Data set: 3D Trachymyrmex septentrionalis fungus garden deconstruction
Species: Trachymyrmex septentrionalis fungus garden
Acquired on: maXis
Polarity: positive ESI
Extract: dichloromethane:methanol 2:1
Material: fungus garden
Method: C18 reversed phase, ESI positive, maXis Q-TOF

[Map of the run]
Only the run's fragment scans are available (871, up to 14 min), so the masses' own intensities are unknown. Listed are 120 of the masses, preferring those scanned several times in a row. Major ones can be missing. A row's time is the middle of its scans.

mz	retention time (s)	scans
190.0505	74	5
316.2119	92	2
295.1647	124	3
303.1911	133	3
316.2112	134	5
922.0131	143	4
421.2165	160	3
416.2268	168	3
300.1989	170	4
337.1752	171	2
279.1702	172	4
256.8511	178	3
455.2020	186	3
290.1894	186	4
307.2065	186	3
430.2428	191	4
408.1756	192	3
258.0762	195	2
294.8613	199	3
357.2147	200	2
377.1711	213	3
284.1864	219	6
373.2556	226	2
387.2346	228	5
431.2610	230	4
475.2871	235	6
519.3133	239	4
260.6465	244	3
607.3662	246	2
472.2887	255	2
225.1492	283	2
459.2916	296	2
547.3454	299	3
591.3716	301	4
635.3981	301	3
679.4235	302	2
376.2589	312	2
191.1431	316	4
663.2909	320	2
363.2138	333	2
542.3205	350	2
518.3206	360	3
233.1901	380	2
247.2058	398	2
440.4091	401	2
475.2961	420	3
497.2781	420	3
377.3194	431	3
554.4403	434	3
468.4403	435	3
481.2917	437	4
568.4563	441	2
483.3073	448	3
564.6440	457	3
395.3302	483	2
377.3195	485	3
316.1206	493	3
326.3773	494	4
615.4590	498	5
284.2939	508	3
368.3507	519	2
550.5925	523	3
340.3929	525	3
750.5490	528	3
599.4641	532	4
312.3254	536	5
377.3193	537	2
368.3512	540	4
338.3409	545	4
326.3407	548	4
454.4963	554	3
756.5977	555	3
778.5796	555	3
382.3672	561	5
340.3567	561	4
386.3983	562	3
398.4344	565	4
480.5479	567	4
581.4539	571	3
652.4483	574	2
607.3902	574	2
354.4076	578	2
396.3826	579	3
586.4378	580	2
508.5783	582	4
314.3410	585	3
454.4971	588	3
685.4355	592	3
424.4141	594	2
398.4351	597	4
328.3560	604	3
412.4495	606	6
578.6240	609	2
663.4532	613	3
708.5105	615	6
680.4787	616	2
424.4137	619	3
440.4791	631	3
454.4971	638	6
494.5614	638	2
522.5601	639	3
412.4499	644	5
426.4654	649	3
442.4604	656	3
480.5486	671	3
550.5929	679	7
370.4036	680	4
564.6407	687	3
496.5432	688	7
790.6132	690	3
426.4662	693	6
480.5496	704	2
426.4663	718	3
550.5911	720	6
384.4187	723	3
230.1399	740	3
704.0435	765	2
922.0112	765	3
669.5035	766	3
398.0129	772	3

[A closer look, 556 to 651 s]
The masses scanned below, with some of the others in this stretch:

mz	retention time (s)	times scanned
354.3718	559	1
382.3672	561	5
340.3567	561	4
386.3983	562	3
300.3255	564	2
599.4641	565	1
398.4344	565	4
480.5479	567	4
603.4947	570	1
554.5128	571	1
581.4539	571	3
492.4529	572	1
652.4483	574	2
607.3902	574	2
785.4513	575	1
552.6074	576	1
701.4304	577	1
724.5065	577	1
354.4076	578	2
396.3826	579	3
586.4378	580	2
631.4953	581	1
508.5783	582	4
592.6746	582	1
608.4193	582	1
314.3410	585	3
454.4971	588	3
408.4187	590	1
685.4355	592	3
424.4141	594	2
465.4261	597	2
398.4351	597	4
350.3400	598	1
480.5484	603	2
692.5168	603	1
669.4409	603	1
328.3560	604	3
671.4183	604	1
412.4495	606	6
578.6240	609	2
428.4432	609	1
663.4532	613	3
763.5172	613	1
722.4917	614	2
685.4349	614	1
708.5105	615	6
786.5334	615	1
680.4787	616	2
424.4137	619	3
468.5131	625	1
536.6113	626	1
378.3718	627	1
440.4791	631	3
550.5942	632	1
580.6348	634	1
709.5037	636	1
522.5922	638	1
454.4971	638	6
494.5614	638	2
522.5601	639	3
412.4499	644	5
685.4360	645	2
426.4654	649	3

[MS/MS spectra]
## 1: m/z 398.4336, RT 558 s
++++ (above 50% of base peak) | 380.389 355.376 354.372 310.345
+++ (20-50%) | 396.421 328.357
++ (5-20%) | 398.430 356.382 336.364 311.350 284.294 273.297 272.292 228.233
Best ion formula, uncertain: C26H56NO+. This scan alone may not settle the call.

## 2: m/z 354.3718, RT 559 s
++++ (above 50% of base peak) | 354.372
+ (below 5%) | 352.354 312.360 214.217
The ion is C23H48NO+. This scan alone may not settle the call.

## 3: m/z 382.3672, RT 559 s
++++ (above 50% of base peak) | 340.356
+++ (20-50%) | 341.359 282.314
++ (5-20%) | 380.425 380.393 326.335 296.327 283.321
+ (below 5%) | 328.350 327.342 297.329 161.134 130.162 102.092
The ion is C24H48NO2+. This scan alone may not settle the call.

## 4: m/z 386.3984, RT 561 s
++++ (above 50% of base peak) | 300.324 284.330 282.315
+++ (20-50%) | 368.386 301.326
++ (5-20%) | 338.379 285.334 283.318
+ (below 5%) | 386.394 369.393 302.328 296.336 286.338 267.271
Best ion formula, uncertain: C24H52NO2+. This ion alone may not settle the call.

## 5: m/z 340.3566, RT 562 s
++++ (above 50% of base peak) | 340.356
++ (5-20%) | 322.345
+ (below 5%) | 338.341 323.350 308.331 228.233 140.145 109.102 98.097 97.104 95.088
C22H46NO+; most likely C22H45NO as [M+H]+. No structure assigned.

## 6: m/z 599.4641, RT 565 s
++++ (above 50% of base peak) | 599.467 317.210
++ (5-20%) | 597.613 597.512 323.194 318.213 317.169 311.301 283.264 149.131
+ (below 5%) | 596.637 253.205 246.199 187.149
Best ion formula, uncertain: C38H63O5+.

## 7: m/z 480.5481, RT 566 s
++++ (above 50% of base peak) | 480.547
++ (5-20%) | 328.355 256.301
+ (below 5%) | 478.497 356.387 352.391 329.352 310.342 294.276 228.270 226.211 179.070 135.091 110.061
By mass alone: 110.061 C6H8NO+.

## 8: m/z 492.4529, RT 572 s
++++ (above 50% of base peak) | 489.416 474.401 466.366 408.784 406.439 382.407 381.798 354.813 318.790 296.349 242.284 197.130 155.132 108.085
Best ion formula, uncertain: C30H63KNO+. This ion alone may not settle the call. Much of the strong signal is not assigned to this ion.

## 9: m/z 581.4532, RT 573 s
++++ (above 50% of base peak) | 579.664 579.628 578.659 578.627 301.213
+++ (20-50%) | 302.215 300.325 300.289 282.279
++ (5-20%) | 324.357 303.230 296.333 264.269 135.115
Best ion formula, uncertain: C36H62NaO4+. Much of the strong signal is not assigned to this ion.

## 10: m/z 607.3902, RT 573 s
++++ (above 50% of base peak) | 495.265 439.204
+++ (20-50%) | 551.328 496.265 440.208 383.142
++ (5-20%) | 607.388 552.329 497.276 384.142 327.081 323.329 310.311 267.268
C38H56O4P+; most likely C38H55O4P as [M+H]+. No structure assigned. Likely class: Organic phosphoric acids and derivatives.
Ranked candidates for C38H55O4P [M+H]+:
- CC(C)(C)c1ccc(OP(=O)(Oc2ccc(C(C)(C)C)cc2C(C)(C)C)Oc2ccc(C(C)(C)C)cc2C(C)(C)C)cc1 (in silico) (20%)
- none of these (80%)
Annotated peaks:
- 607.388 = C38H56O4P+ precursor
- 551.328 = C34H48O4P+ (C4H8 lost)
- 495.265 = C30H40O4P+
- 439.204 = C26H32O4P+
- 383.142 = C22H24O4P+
- 267.268 = C18H35O+

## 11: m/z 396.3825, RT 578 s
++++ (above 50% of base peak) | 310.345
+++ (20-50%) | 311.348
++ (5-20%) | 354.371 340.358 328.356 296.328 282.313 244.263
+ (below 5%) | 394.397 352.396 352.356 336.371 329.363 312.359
Best ion formula, uncertain: C25H50NO2+. This scan alone may not settle the call.

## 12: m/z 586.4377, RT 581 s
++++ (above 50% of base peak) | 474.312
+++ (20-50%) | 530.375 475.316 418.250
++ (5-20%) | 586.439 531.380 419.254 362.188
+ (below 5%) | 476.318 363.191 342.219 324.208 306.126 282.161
C36H61NO3P+; most likely C36H60NO3P as [M+H]+. No structure assigned. Likely class: Benzene and substituted derivatives.
Ranked candidates for C36H60NO3P [M+H]+:
- CCCCN(CCCC)P(=O)(Oc1ccc(C(C)(C)C)cc1C(C)(C)C)Oc1ccc(C(C)(C)C)cc1C(C)(C)C (in silico) (11%)
- CC(C)(C)c1cc(C(C)(C)C)c(OP(N)(=O)Oc2c(C(C)(C)C)cc(C(C)(C)C)cc2C(C)(C)C)c(C(C)(C)C)c1 (in silico) (3%)
- none of these (86%)
Annotated peaks:
- 586.439 = C36H61NO3P+ precursor
- 530.375 = C32H53NO3P+ (C4H8 lost)
- 474.312 = C28H45NO3P+
- 418.250 = C24H37NO3P+
- 362.188 = C20H29NO3P+
- 306.126 = C16H21NO3P+

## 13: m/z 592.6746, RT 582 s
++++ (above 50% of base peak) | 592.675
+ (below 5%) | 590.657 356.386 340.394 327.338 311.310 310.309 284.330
The ion is C41H86N+. This scan alone may not settle the call.

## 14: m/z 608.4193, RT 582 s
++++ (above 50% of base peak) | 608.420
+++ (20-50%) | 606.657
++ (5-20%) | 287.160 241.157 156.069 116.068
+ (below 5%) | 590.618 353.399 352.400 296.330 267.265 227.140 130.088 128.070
Elutes with scan 12, and the two masses fit one molecule, C36H60NO3P, as [M+H]+ there and [M+Na]+ here. The ion is then C36H60NNaO3P+.

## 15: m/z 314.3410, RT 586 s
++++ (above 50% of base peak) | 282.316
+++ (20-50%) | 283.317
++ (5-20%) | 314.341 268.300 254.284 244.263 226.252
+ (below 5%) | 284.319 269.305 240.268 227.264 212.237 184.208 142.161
Best ion formula, uncertain: C20H44NO+. This scan alone may not settle the call.
Annotated peaks:
- 314.341 = C20H44NO+ precursor
- 282.316 = C19H40N+ (CH4O lost)
- 268.300 = C18H38N+ (C2H6O lost)
- 254.284 = C17H36N+ (C3H8O lost)
- 244.263 = C15H34NO+ (C5H10 lost)

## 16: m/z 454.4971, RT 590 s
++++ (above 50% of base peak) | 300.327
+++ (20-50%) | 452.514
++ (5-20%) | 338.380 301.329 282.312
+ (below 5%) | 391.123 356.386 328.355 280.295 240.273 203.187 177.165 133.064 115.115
Best ion formula, uncertain: C30H64NO+.
Annotated peaks:
- 338.380 = C23H48N+
- 300.327 = C19H42NO+

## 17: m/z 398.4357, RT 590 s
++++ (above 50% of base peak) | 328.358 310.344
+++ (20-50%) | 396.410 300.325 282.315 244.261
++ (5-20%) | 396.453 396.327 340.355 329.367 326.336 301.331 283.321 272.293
Best ion formula, uncertain: C26H56NO+. This scan alone may not settle the call.

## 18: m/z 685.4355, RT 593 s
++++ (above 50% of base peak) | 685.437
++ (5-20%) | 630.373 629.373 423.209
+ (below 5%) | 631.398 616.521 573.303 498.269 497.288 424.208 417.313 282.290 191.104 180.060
The ion is C42H63NaO4P+. This ion alone may not settle the call.

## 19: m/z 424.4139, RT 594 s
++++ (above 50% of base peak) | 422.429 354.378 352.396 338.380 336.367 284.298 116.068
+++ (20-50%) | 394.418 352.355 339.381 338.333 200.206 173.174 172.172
Best ion formula, uncertain: C27H54NO2+. This scan alone may not settle the call.

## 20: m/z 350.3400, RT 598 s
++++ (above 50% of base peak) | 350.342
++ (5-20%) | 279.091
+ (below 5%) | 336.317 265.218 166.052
The ion is C21H45NNaO+. This ion alone may not settle the call.

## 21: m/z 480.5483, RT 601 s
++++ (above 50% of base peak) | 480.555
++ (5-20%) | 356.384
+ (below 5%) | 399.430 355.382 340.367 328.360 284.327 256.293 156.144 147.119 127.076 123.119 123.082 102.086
Best ion formula, uncertain: C33H70N+. This scan alone may not settle the call.

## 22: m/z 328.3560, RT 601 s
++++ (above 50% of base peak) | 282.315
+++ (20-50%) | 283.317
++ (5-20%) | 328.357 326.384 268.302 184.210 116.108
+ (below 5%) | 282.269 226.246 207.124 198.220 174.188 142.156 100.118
C21H46NO+; most likely C21H45NO as [M+H]+. No structure assigned. This scan alone may not settle the call.
Annotated peaks:
- 328.357 = C21H46NO+ precursor
- 282.315 = C19H40N+ (C2H6O lost)
- 268.302 = C18H38N+ (C3H8O lost)
- 116.108 = C6H14NO+

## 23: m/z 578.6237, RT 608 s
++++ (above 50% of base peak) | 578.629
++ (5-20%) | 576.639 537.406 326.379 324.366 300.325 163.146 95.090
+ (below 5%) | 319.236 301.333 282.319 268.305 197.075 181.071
Best ion formula, uncertain: C39H80NO+.

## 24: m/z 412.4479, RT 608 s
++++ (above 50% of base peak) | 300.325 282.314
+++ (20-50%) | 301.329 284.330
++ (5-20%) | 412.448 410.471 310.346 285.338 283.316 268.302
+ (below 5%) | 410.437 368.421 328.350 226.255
Best ion formula, uncertain: C27H58NO+. This scan alone may not settle the call.

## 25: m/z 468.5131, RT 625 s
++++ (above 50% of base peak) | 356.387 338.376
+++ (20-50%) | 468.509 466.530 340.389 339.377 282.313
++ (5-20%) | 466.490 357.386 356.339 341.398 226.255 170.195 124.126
Best ion formula, uncertain: C31H66NO+.

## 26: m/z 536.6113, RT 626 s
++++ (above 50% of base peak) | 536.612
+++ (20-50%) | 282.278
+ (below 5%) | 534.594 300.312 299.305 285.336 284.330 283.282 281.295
Best ion formula, uncertain: C37H78N+.

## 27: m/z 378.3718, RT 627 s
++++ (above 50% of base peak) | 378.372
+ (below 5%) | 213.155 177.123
Best ion formula, uncertain: C25H48NO+. This scan alone may not settle the call.

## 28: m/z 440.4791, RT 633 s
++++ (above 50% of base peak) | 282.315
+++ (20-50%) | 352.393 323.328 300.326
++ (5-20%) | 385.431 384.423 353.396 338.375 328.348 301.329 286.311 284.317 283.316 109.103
The ion is C29H62NO+. This scan alone may not settle the call.
Annotated peaks:
- 384.423 = C25H54NO+ (C4H8 lost)
- 352.393 = C24H50N+ (C5H12O lost)
- 300.326 = C19H42NO+
- 286.311 = C18H40NO+
- 282.315 = C19H40N+

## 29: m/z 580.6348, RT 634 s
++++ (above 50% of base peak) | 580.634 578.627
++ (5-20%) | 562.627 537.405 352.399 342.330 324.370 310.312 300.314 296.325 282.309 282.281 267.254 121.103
Losses from the precursor: H2O to 562.627. Ranked ion formulas (unconfirmed): C39H82NO+ 0.19.

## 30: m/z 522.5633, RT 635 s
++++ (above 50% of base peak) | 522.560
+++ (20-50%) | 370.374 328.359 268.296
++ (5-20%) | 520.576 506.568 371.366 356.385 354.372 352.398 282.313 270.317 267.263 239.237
Best ion formula, uncertain: C35H72NO+. This scan alone may not settle the call.

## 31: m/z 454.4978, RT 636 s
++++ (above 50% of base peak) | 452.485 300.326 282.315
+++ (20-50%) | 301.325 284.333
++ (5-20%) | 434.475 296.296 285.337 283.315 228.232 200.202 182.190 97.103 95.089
Best ion formula, uncertain: C30H64NO+. This scan alone may not settle the call.

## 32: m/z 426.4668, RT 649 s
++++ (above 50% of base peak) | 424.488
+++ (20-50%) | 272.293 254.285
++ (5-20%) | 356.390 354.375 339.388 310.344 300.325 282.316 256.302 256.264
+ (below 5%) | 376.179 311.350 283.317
Best ion formula, uncertain: C28H60NO+. This scan alone may not settle the call.

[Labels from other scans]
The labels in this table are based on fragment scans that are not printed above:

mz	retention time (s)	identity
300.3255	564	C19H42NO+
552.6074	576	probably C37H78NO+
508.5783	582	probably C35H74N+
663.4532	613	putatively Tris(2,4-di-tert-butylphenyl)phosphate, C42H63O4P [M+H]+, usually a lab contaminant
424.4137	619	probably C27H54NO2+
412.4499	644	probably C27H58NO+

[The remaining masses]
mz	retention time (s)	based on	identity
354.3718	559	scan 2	probably C23H48NO+
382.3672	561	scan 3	probably C24H48NO2+
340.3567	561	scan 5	probably C22H45NO [M+H]+
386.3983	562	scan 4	tentatively C24H52NO2+
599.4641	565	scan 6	tentatively C38H63O5+
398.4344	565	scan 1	tentatively C26H56NO+
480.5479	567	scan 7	unknown
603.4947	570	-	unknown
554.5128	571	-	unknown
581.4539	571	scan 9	tentatively C36H62NaO4+ (the spectrum may be mixed)
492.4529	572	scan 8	tentatively C30H63KNO+ (the spectrum may be mixed)
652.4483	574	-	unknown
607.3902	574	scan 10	probably C38H55O4P [M+H]+
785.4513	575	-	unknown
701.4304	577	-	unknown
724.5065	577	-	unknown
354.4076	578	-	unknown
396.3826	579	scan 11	tentatively C25H50NO2+
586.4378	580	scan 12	probably C36H60NO3P [M+H]+
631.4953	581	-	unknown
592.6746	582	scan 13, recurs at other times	probably C41H86N+ (perhaps background, or a peak's tail)
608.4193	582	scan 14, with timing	probably [M+Na]+ of the molecule that gives 586.4378 (C36H60NO3P)
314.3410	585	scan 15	tentatively C20H44NO+
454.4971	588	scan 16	tentatively C30H64NO+
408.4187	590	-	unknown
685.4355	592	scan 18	probably C42H63NaO4P+
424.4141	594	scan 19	tentatively C27H54NO2+
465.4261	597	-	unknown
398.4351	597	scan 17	tentatively C26H56NO+
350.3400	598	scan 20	probably C21H45NNaO+
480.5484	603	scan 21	tentatively C33H70N+
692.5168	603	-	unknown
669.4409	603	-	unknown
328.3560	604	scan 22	probably C21H45NO [M+H]+
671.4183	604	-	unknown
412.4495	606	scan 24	tentatively C27H58NO+
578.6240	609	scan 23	tentatively C39H80NO+
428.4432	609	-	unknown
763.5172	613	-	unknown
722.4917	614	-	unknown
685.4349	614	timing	probably [M+Na]+ of the molecule that gives 663.4532 (putatively Tris(2,4-di-tert-butylphenyl)phosphate), usually a lab contaminant
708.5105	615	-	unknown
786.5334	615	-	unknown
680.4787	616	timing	probably [M+NH4]+ of the molecule that gives 663.4532 (putatively Tris(2,4-di-tert-butylphenyl)phosphate), usually a lab contaminant
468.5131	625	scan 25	tentatively C31H66NO+
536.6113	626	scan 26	tentatively C37H78N+
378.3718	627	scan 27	tentatively C25H48NO+
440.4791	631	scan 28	probably C29H62NO+
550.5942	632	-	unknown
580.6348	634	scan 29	unknown
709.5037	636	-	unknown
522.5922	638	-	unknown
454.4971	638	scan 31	tentatively C30H64NO+
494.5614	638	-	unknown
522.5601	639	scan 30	tentatively C35H72NO+
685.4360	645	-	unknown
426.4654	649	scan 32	tentatively C28H60NO+

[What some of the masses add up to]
- At 580 s, 2 masses probably come from one molecule, C36H60NO3P: 586.4378 [M+H]+ and 608.4193 [M+Na]+.
- At 613 s, 3 masses probably come from one molecule, putatively Tris(2,4-di-tert-butylphenyl)phosphate (C42H63O4P), usually a lab contaminant: 663.4532 [M+H]+, 685.4349 [M+Na]+ and 680.4787 [M+NH4]+.